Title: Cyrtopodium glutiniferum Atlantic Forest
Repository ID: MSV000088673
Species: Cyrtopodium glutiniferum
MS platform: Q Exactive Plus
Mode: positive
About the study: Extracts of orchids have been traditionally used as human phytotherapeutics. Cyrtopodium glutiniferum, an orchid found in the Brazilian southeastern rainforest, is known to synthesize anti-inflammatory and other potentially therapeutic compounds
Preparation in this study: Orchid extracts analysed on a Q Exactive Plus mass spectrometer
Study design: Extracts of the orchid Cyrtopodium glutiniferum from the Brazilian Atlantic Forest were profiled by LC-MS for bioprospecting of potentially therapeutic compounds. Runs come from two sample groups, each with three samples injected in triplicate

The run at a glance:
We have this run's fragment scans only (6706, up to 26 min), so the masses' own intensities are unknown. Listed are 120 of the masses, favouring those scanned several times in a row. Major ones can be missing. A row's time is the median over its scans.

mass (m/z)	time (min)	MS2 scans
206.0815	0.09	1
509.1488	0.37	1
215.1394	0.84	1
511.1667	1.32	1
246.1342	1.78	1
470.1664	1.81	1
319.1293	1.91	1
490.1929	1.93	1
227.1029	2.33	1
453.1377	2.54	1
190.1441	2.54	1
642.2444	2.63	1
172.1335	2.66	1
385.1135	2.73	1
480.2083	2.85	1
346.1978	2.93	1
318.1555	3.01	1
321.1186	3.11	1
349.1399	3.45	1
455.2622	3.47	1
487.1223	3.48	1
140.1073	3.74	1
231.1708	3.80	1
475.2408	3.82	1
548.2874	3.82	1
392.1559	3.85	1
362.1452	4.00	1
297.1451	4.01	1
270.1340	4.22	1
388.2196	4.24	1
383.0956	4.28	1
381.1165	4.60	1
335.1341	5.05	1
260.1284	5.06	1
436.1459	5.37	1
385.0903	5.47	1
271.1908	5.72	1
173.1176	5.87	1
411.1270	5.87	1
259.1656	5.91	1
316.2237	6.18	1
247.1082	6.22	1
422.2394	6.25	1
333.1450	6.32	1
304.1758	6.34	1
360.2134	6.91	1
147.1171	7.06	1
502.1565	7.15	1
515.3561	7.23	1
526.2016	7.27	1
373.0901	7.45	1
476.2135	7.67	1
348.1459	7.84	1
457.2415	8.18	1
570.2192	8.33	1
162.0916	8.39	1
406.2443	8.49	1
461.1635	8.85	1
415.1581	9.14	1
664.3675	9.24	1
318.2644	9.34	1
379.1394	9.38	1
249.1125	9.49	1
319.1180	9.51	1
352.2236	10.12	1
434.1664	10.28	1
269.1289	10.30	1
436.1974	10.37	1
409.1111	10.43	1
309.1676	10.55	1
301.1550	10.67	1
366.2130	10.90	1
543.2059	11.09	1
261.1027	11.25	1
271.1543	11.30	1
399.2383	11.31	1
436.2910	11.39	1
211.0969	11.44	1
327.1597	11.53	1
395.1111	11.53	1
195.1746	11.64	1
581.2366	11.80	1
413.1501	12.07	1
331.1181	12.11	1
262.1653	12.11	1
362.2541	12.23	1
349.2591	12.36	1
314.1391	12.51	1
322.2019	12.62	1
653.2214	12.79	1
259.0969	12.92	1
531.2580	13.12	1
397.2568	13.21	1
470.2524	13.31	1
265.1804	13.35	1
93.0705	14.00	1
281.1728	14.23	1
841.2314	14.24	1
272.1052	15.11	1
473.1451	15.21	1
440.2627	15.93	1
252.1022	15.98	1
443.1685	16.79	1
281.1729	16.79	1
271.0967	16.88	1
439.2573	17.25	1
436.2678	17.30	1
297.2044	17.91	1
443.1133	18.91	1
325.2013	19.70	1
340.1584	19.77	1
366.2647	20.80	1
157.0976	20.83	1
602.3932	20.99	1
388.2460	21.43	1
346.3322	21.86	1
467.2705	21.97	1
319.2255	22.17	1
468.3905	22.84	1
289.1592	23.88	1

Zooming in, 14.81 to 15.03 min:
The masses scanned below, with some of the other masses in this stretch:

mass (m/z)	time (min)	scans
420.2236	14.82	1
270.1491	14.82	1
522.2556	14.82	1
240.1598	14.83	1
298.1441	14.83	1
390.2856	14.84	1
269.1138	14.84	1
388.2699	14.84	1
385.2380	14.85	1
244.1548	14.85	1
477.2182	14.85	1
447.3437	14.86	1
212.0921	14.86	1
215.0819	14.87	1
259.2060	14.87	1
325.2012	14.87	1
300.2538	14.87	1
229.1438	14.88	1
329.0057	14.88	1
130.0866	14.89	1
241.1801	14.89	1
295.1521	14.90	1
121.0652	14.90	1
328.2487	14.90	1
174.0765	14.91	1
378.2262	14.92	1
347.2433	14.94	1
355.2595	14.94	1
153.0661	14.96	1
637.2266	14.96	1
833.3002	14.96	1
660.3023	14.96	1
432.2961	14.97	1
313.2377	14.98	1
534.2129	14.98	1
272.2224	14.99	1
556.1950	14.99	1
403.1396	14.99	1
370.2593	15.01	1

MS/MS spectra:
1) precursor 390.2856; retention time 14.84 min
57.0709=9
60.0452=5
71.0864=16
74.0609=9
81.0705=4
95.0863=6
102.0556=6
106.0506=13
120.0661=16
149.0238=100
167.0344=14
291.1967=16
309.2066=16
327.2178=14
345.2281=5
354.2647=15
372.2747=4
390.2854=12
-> Best ion formula, uncertain: C20H40NO6+. Another ion of the same compound would help confirm this. Confidence 0.78.
Peaks: m/z 57.0709 C4H9+ | m/z 60.0452 C2H6NO+ | m/z 71.0864 C5H11+ | m/z 74.0609 C3H8NO+ | m/z 81.0705 C6H9+ | m/z 95.0863 C7H11+ | m/z 102.0556 C4H8NO2+ | m/z 106.0506 C3H8NO3+ | m/z 120.0661 C4H10NO3+ | m/z 149.0238 C8H5O3+ | m/z 167.0344 C8H7O4+ | m/z 291.1967 C18H27O3+ | m/z 327.2178 C18H31O5+ | m/z 345.2281 C18H33O6+ (C2H7N lost) | m/z 354.2647 C20H36NO4+ (2 H2O lost) | m/z 390.2854 precursor

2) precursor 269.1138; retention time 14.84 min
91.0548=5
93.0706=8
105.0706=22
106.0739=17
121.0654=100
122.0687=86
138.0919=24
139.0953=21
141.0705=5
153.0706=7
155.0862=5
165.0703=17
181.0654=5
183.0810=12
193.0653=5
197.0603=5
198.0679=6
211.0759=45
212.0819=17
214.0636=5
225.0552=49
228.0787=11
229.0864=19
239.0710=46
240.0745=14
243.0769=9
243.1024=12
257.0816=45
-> Ion C12H17N2O5+, likely [M+H]+ of C12H16N2O5; structure open. Some main peaks are unassigned, so the spectrum may be mixed.

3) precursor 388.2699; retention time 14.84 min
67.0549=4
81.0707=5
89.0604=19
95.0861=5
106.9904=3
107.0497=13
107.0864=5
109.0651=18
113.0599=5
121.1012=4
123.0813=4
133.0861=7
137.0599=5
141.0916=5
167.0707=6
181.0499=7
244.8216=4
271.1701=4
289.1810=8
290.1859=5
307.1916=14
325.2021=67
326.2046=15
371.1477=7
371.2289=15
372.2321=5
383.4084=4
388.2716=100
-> Best ion formula, uncertain: C20H38NO6+. Another ion of the same compound would help confirm this. Confidence 0.88.
Peaks: m/z 67.0549 C5H7+ | m/z 81.0707 C6H9+ | m/z 89.0604 C4H9O2+ | m/z 95.0861 C7H11+ | m/z 107.0497 C7H7O+ | m/z 107.0864 C8H11+ | m/z 109.0651 C7H9O+ | m/z 113.0599 C6H9O2+ | m/z 121.1012 C9H13+ | m/z 123.0813 C8H11O+ | m/z 133.0861 C6H13O3+ | m/z 137.0599 C8H9O2+ | m/z 141.0916 C8H13O2+ | m/z 167.0707 C9H11O3+ | m/z 181.0499 C9H9O4+ | m/z 271.1701 C18H23O2+ | m/z 289.1810 C18H25O3+ | m/z 307.1916 C18H27O4+ | m/z 325.2021 C18H29O5+ | m/z 388.2716 precursor

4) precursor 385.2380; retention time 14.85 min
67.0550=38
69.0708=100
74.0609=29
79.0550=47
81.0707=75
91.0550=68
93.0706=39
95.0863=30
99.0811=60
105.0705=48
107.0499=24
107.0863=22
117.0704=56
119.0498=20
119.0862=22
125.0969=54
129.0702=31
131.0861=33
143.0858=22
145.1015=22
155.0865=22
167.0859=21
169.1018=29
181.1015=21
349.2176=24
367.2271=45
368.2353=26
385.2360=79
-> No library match. No confident formula. Losses from the precursor: 2 H2O to 349.2176. Low-mass fragments fit 169.1018 C13H13+, 155.0865 C12H11+, 145.1015 C11H13+, 143.0858 C11H11+, 131.0861 C10H11+, 129.0702 C10H9+, 125.0969 C8H13O+, 119.0862 C9H11+, 117.0704 C9H9+, 107.0863 C8H11+, 107.0499 C7H7O+, 105.0705 C8H9+, 99.0811 C6H11O+, 95.0863 C7H11+, 93.0706 C7H9+, 91.0550 C7H7+, 81.0707 C6H9+, 79.0550 C6H7+, 74.0609 C3H8NO+, 67.0550 C5H7+.

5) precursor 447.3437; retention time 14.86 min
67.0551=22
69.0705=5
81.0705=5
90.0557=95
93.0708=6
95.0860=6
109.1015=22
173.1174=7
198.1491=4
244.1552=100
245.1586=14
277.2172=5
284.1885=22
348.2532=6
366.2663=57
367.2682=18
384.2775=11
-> Best ion formula, uncertain: C23H47N2O6+. Confidence 0.65.
Peaks: m/z 67.0551 C5H7+ | m/z 69.0705 C5H9+ | m/z 81.0705 C6H9+ | m/z 90.0557 C3H8NO2+ | m/z 93.0708 C7H9+ | m/z 95.0860 C7H11+ | m/z 109.1015 C8H13+ | m/z 173.1174 C9H17O3+ | m/z 198.1491 C11H20NO2+ | m/z 244.1552 C12H22NO4+ | m/z 366.2663 C21H36NO4+ | m/z 384.2775 C21H38NO5+

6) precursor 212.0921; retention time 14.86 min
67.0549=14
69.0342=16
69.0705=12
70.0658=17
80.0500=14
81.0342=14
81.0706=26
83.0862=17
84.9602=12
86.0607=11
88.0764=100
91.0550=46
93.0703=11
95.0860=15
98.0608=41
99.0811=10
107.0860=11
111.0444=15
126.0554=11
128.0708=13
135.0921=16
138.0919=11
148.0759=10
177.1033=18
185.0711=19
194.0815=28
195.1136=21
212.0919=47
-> Composition C10H14NO4+; not identified further. Confidence 0.99.
Peaks: m/z 67.0549 C5H7+ (C5H7NO4 lost) | m/z 69.0342 C4H5O+ (C6H9NO3 lost) | m/z 69.0705 C5H9+ (C5H5NO4 lost) | m/z 70.0658 C4H8N+ (C6H6O4 lost) | m/z 80.0500 C5H6N+ (C5H8O4 lost) | m/z 81.0342 C5H5O+ (C5H9NO3 lost) | m/z 81.0706 C6H9+ (C4H5NO4 lost) | m/z 83.0862 C6H11+ (C4H3NO4 lost) | m/z 86.0607 C4H8NO+ (C6H6O3 lost) | m/z 88.0764 C4H10NO+ (C6H4O3 lost) | m/z 91.0550 C7H7+ (C3H7NO4 lost) | m/z 93.0703 C7H9+ (C3H5NO4 lost) | m/z 95.0860 C7H11+ (C3H3NO4 lost) | m/z 98.0608 C5H8NO+ (C5H6O3 lost) | m/z 99.0811 C6H11O+ (C4H3NO3 lost) | m/z 107.0860 C8H11+ (C2H3NO4 lost) | m/z 111.0444 C6H7O2+ (C4H7NO2 lost) | m/z 126.0554 C6H8NO2+ (C4H6O2 lost) | m/z 128.0708 C6H10NO2+ (C4H4O2 lost) | m/z 138.0919 C8H12NO+ (C2H2O3 lost) | m/z 148.0759 C9H10NO+ (CH2O2 + H2O lost) | m/z 194.0815 C10H12NO3+ (H2O lost) | m/z 212.0919 precursor

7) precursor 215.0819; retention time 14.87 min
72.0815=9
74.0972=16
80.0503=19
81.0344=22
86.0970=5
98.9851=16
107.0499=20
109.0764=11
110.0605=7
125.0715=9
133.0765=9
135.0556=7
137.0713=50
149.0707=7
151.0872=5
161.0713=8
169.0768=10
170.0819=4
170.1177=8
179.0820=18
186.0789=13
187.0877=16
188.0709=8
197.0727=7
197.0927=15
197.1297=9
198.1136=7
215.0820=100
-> Composition C12H11N2O2+; not identified further.

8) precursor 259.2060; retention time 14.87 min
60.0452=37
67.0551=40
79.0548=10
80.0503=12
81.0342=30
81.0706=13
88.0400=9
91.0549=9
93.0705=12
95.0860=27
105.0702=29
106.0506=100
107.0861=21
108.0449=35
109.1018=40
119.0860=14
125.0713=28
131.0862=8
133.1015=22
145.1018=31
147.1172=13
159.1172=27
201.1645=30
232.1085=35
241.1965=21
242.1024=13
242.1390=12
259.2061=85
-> Composition C18H27O+; not identified further. Confidence 1.00.
Peaks: m/z 67.0551 C5H7+ (C13H20O lost) | m/z 79.0548 C6H7+ (C12H20O lost) | m/z 81.0342 C5H5O+ (C13H22 lost) | m/z 81.0706 C6H9+ (C12H18O lost) | m/z 91.0549 C7H7+ (C11H20O lost) | m/z 93.0705 C7H9+ (C11H18O lost) | m/z 95.0860 C7H11+ (C11H16O lost) | m/z 105.0702 C8H9+ (C10H18O lost) | m/z 107.0861 C8H11+ (C10H16O lost) | m/z 109.1018 C8H13+ (C10H14O lost) | m/z 119.0860 C9H11+ (C9H16O lost) | m/z 131.0862 C10H11+ (C8H16O lost) | m/z 133.1015 C10H13+ (C8H14O lost) | m/z 145.1018 C11H13+ (C7H14O lost) | m/z 147.1172 C11H15+ (C7H12O lost) | m/z 159.1172 C12H15+ (C6H12O lost) | m/z 201.1645 C15H21+ (C3H6O lost) | m/z 241.1965 C18H25+ (H2O lost) | m/z 259.2061 precursor

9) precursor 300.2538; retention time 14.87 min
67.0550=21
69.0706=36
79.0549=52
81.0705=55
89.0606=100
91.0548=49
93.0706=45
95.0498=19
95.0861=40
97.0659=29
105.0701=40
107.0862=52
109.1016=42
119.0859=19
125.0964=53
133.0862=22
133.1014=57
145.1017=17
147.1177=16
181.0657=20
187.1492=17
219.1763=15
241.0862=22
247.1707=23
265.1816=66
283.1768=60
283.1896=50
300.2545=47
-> Ion C17H34NO3+, likely [M+H]+ of C17H33NO3; structure open. Confidence 0.82.
Peaks: m/z 67.0550 C5H7+ | m/z 69.0706 C5H9+ | m/z 79.0549 C6H7+ | m/z 81.0705 C6H9+ | m/z 91.0548 C7H7+ | m/z 93.0706 C7H9+ | m/z 95.0498 C6H7O+ | m/z 95.0861 C7H11+ | m/z 97.0659 C6H9O+ | m/z 105.0701 C8H9+ | m/z 107.0862 C8H11+ | m/z 109.1016 C8H13+ (C9H21NO3 lost) | m/z 119.0859 C9H11+ | m/z 125.0964 C8H13O+ (C9H21NO2 lost) | m/z 133.1014 C10H13+ | m/z 145.1017 C11H13+ | m/z 147.1177 C11H15+ | m/z 187.1492 C14H19+ | m/z 219.1763 C15H23O+ | m/z 300.2545 precursor

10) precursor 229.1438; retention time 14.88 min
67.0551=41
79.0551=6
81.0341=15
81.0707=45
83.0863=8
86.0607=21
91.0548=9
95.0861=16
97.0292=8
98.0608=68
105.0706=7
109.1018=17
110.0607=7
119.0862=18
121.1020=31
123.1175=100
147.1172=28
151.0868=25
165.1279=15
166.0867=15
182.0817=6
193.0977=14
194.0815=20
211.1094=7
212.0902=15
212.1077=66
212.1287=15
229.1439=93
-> Ion C12H21O4+, likely [M+H]+ of C12H20O4; structure open. Confidence 0.77.
Peaks: m/z 67.0551 C5H7+ (C7H14O4 lost) | m/z 79.0551 C6H7+ (C6H14O4 lost) | m/z 81.0341 C5H5O+ (C7H16O3 lost) | m/z 81.0707 C6H9+ (C6H12O4 lost) | m/z 83.0863 C6H11+ (C6H10O4 lost) | m/z 91.0548 C7H7+ | m/z 95.0861 C7H11+ (C5H10O4 lost) | m/z 97.0292 C5H5O2+ (C7H16O2 lost) | m/z 105.0706 C8H9+ | m/z 109.1018 C8H13+ (C4H8O4 lost) | m/z 119.0862 C9H11+ | m/z 121.1020 C9H13+ (C3H8O4 lost) | m/z 123.1175 C9H15+ (C3H6O4 lost) | m/z 147.1172 C11H15+ | m/z 165.1279 C11H17O+ (CH2O2 + H2O lost) | m/z 229.1439 precursor

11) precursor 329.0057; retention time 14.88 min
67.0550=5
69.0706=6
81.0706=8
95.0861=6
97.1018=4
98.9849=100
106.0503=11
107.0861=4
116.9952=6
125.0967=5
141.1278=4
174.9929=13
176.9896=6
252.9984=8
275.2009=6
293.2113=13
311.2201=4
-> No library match. No confident formula. Low-mass fragments fit 106.0503 C3H8NO3+, 95.0861 C7H11+, 81.0706 C6H9+, 69.0706 C5H9+.

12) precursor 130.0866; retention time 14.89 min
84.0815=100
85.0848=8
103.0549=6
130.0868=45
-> Ion C6H12NO2+, likely [M+H]+ of C6H11NO2; structure open. Confidence 0.91.
Peaks: m/z 84.0815 C5H10N+ (CH2O2 lost) | m/z 130.0868 precursor

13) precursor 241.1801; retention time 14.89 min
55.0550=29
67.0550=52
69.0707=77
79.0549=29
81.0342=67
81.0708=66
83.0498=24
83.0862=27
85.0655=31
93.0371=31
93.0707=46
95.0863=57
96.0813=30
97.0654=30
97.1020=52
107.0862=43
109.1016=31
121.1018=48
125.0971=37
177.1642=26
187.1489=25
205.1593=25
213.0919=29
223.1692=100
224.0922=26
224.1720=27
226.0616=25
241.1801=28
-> Composition C14H25O3+; not identified further. Confidence 0.99.
Peaks: m/z 55.0550 C4H7+ (C10H18O3 lost) | m/z 67.0550 C5H7+ (C9H18O3 lost) | m/z 69.0707 C5H9+ (C9H16O3 lost) | m/z 79.0549 C6H7+ (C8H18O3 lost) | m/z 81.0342 C5H5O+ (C9H20O2 lost) | m/z 81.0708 C6H9+ (C8H16O3 lost) | m/z 83.0498 C5H7O+ (C9H18O2 lost) | m/z 83.0862 C6H11+ (C8H14O3 lost) | m/z 85.0655 C5H9O+ (C9H16O2 lost) | m/z 93.0707 C7H9+ (C7H16O3 lost) | m/z 95.0863 C7H11+ (C7H14O3 lost) | m/z 97.0654 C6H9O+ (C8H16O2 lost) | m/z 97.1020 C7H13+ (C7H12O3 lost) | m/z 107.0862 C8H11+ (C6H14O3 lost) | m/z 109.1016 C8H13+ (C6H12O3 lost) | m/z 121.1018 C9H13+ (C5H12O3 lost) | m/z 125.0971 C8H13O+ (C6H12O2 lost) | m/z 177.1642 C13H21+ (CH2O2 + H2O lost) | m/z 187.1489 C14H19+ (3 H2O lost) | m/z 205.1593 C14H21O+ (2 H2O lost) | m/z 241.1801 precursor

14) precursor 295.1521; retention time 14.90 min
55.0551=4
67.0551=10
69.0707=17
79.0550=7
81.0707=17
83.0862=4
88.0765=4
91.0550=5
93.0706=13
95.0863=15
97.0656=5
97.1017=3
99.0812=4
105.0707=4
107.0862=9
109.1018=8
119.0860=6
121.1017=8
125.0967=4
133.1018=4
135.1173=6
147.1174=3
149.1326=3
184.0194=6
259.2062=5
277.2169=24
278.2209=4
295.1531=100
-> Best ion formula, uncertain: C14H24NaO5+. Confidence 0.52.
Peaks: m/z 55.0551 C4H7+ | m/z 67.0551 C5H7+ | m/z 69.0707 C5H9+ | m/z 79.0550 C6H7+ | m/z 81.0707 C6H9+ | m/z 83.0862 C6H11+ | m/z 91.0550 C7H7+ | m/z 93.0706 C7H9+ | m/z 95.0863 C7H11+ | m/z 97.0656 C6H9O+ (C8H15NaO4 lost) | m/z 97.1017 C7H13+ (C7H11NaO5 lost) | m/z 99.0812 C6H11O+ (C8H13NaO4 lost) | m/z 105.0707 C8H9+ | m/z 107.0862 C8H11+ (C6H13NaO5 lost) | m/z 109.1018 C8H13+ (C6H11NaO5 lost) | m/z 119.0860 C9H11+ | m/z 121.1017 C9H13+ (C5H11NaO5 lost) | m/z 125.0967 C8H13O+ (C6H11NaO4 lost) | m/z 133.1018 C10H13+ | m/z 135.1173 C10H15+ (C4H9NaO5 lost) | m/z 147.1174 C11H15+ | m/z 149.1326 C11H17+ (C3H7NaO5 lost) | m/z 295.1531 precursor

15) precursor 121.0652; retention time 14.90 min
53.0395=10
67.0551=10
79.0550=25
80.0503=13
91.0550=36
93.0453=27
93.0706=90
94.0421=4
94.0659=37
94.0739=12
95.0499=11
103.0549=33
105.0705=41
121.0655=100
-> Composition C8H9O+; not identified further. Confidence 1.00.
Peaks: m/z 53.0395 C4H5+ (C4H4O lost) | m/z 67.0551 C5H7+ (C3H2O lost) | m/z 79.0550 C6H7+ (C2H2O lost) | m/z 91.0550 C7H7+ (CH2O lost) | m/z 93.0706 C7H9+ (CO lost) | m/z 95.0499 C6H7O+ (C2H2 lost) | m/z 103.0549 C8H7+ (H2O lost) | m/z 121.0655 precursor

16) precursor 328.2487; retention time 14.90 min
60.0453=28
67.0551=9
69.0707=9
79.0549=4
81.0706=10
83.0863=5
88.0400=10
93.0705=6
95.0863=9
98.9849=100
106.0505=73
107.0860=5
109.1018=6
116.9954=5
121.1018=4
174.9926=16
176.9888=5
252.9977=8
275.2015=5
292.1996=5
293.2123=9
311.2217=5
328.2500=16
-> Ion C18H34NO4+, likely [M+H]+ of C18H33NO4; structure open.

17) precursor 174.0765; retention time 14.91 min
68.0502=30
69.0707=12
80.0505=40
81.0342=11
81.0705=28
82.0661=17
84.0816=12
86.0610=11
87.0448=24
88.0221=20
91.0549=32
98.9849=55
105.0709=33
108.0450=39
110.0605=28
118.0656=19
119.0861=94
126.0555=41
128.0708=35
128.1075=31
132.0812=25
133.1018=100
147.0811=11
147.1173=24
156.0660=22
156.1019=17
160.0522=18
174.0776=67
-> Best ion formula, uncertain: C7H12NO4+.

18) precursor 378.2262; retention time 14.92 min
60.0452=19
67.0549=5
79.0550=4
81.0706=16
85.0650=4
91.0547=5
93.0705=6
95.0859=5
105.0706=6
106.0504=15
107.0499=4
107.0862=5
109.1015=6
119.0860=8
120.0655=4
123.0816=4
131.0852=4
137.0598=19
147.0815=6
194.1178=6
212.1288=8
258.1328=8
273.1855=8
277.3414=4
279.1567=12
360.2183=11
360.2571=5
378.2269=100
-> Best ion formula, uncertain: C19H33NNaO5+. Another ion of the same compound would help confirm this. Confidence 0.57.
Peaks: m/z 60.0452 C2H6NO+ | m/z 67.0549 C5H7+ | m/z 79.0550 C6H7+ | m/z 81.0706 C6H9+ | m/z 85.0650 C5H9O+ | m/z 91.0547 C7H7+ | m/z 93.0705 C7H9+ | m/z 95.0859 C7H11+ | m/z 105.0706 C8H9+ | m/z 106.0504 C3H8NO3+ | m/z 107.0499 C7H7O+ | m/z 107.0862 C8H11+ | m/z 109.1015 C8H13+ | m/z 119.0860 C9H11+ | m/z 120.0655 C4H10NO3+ | m/z 123.0816 C8H11O+ | m/z 137.0598 C8H9O2+ | m/z 147.0815 C10H11O+ | m/z 194.1178 C11H16NO2+ (C8H17NaO3 lost) | m/z 212.1288 C11H18NO3+ (C8H15NaO2 lost) | m/z 258.1328 C10H21NNaO5+ (C9H12 lost) | m/z 273.1855 C18H25O2+ | m/z 378.2269 precursor

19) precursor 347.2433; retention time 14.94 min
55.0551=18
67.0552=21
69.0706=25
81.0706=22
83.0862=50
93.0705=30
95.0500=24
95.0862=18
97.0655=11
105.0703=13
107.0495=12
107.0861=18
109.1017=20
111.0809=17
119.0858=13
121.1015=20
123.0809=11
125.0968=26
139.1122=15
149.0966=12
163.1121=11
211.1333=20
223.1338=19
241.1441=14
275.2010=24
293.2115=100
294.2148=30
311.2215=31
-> Ion C18H35O6+, likely [M+H]+ of C18H34O6; structure open. Confidence 0.73.
Candidates for C18H34O6 [M+H]+, with the chance of each: 37% Phloionic acid, O=C(O)CCCCCCCC(O)C(O)CCCCCCCC(=O)O | 63% other
Peaks: m/z 55.0551 C4H7+ | m/z 67.0552 C5H7+ | m/z 69.0706 C5H9+ | m/z 81.0706 C6H9+ | m/z 83.0862 C6H11+ | m/z 93.0705 C7H9+ | m/z 95.0500 C6H7O+ | m/z 95.0862 C7H11+ | m/z 97.0655 C6H9O+ | m/z 105.0703 C8H9+ | m/z 107.0495 C7H7O+ | m/z 107.0861 C8H11+ | m/z 109.1017 C8H13+ | m/z 111.0809 C7H11O+ | m/z 119.0858 C9H11+ | m/z 121.1015 C9H13+ | m/z 123.0809 C8H11O+ | m/z 125.0968 C8H13O+ | m/z 139.1122 C9H15O+ | m/z 149.0966 C10H13O+ | m/z 163.1121 C11H15O+

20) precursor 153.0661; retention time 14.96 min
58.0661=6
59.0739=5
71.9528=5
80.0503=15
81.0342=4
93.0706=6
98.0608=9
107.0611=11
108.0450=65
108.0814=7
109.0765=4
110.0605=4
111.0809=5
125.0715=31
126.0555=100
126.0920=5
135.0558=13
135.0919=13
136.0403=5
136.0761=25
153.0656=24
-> Ion C7H9N2O2+, likely [M+H]+ of C7H8N2O2; structure open. Confidence 0.83.
Peaks: m/z 80.0503 C5H6N+ (C2H3NO2 lost) | m/z 81.0342 C5H5O+ (C2H4N2O lost) | m/z 98.0608 C5H8NO+ (C2HNO lost) | m/z 107.0611 C6H7N2+ (CH2O2 lost) | m/z 108.0450 C6H6NO+ (CH3NO lost) | m/z 109.0765 C6H9N2+ (CO2 lost) | m/z 110.0605 C6H8NO+ (HNCO lost) | m/z 125.0715 C6H9N2O+ (CO lost) | m/z 126.0555 C6H8NO2+ (HCN lost) | m/z 135.0558 C7H7N2O+ (H2O lost) | m/z 136.0403 C7H6NO2+ (NH3 lost) | m/z 153.0656 precursor

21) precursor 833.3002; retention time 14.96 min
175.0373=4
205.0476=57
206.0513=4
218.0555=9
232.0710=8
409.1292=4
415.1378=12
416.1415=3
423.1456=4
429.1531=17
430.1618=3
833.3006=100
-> [M+Na]+ of C42H50O16; a weak lead is COc1cc(C(O)C(CO)Oc2c(OC)cc(C(O)C(CO)Oc3c(OC)cc(C4Oc5c(OC)cc(C=CCO)cc5C4CO)cc3OC)cc2OC)ccc1O or something close to it. Confidence 0.51.
Candidates for C42H50O16 [M+Na]+, with the chance of each: 31% COc1cc(C(O)C(CO)Oc2c(OC)cc(C(O)C(CO)Oc3c(OC)cc(C4Oc5c(OC)cc(C=CCO)cc5C4CO)cc3OC)cc2OC)ccc1O | 5% COc1cc(C(O)C(CO)Oc2c(OC)cc(C3OCC4C(c5cc(OC)c(OC(CO)C(O)c6ccc(O)c(OC)c6)c(OC)c5)OCC34)cc2OC)ccc1O | 4% Phyllostadimer A, COc1cc(C(O)C2COC(c3cc(OC)c(O)c(OC)c3)C(C3COC(C(O)c4ccc(O)c(OC)c4)COC3c3cc(OC)c(O)c(OC)c3)CO2)ccc1O | 4% COc1cc(C(O)C(CO)Oc2c(OC)cc(C3OCC4C(c5cc(OC)c(OC(CO)C(O)c6cccc(O)c6OC)c(OC)c5)OCC34)cc2OC)ccc1O | 56% other
Peaks: m/z 175.0373 C8H8NaO3+ | m/z 205.0476 C9H10NaO4+ | m/z 218.0555 C10H11NaO4+• | m/z 232.0710 C11H13NaO4+• | m/z 415.1378 C20H24NaO8+ | m/z 423.1456 C24H23O7+ | m/z 429.1531 C21H26NaO8+ | m/z 833.3006 precursor

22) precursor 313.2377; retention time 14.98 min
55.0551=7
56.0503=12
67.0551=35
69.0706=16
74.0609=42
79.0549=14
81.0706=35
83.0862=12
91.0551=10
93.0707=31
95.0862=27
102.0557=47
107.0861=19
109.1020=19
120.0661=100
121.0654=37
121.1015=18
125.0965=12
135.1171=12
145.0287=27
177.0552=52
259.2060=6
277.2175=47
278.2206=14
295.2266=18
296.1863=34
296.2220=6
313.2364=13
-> Best ion formula, uncertain: C18H33O4+.

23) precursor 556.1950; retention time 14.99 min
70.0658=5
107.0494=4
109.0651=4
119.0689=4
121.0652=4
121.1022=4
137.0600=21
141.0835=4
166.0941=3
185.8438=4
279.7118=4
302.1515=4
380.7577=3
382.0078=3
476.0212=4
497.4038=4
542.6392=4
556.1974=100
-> Composition C30H31NNaO8+; not identified further. Another ion of the same compound would help confirm this.

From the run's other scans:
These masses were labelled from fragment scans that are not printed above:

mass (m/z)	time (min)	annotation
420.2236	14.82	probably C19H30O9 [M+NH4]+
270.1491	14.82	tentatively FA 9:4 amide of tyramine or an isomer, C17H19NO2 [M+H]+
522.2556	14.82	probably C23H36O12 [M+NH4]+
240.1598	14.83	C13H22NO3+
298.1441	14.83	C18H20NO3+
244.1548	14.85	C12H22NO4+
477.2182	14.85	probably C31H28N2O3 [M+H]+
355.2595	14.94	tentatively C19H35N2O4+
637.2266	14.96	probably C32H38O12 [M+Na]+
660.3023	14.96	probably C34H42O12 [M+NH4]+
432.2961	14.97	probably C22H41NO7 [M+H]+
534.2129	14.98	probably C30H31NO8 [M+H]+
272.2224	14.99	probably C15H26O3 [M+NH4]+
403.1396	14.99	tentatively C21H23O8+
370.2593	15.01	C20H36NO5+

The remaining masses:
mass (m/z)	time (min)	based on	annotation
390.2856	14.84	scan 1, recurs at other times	tentatively C20H40NO6+ (perhaps background, or a peak's tail)
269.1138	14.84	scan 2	probably C12H16N2O5 [M+H]+ (the spectrum may be mixed)
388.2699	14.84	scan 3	tentatively C20H38NO6+
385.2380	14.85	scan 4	unassigned
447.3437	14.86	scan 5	tentatively C23H47N2O6+
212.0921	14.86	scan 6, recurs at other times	C10H14NO4+ (perhaps background, or a peak's tail)
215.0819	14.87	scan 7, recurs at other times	probably C12H11N2O2+ (perhaps background, or a peak's tail)
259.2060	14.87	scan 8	C18H27O+
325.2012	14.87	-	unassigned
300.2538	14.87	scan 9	probably C17H33NO3 [M+H]+
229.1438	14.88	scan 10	probably C12H20O4 [M+H]+
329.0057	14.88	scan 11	unassigned
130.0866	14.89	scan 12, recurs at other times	probably C6H11NO2 [M+H]+ (perhaps background, or a peak's tail)
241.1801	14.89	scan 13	C14H25O3+
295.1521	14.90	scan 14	tentatively C14H24NaO5+
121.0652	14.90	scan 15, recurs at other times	C8H9O+ (perhaps background, or a peak's tail)
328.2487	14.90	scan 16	probably C18H33NO4 [M+H]+
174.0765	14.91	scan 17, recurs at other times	tentatively C7H12NO4+ (perhaps background, or a peak's tail)
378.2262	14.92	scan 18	tentatively C19H33NNaO5+
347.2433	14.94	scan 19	probably C18H34O6 [M+H]+
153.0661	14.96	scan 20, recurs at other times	probably C7H8N2O2 [M+H]+ (perhaps background, or a peak's tail)
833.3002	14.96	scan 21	tentatively COc1cc(C(O)C(CO)Oc2c(OC)cc(C(O)C(CO)Oc3c(OC)cc(C4Oc5c(OC)cc(C=CCO)cc5C4CO)cc3OC)cc2OC)ccc1O or an isomer, C42H50O16 [M+Na]+
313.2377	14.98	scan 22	tentatively C18H33O4+
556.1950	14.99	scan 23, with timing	probably [M+Na]+ of the molecule that gives 534.2129 (C30H31NO8)

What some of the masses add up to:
- At 14.98 min, 2 masses probably come from one molecule, C30H31NO8: 534.2129 [M+H]+ and 556.1950 [M+Na]+.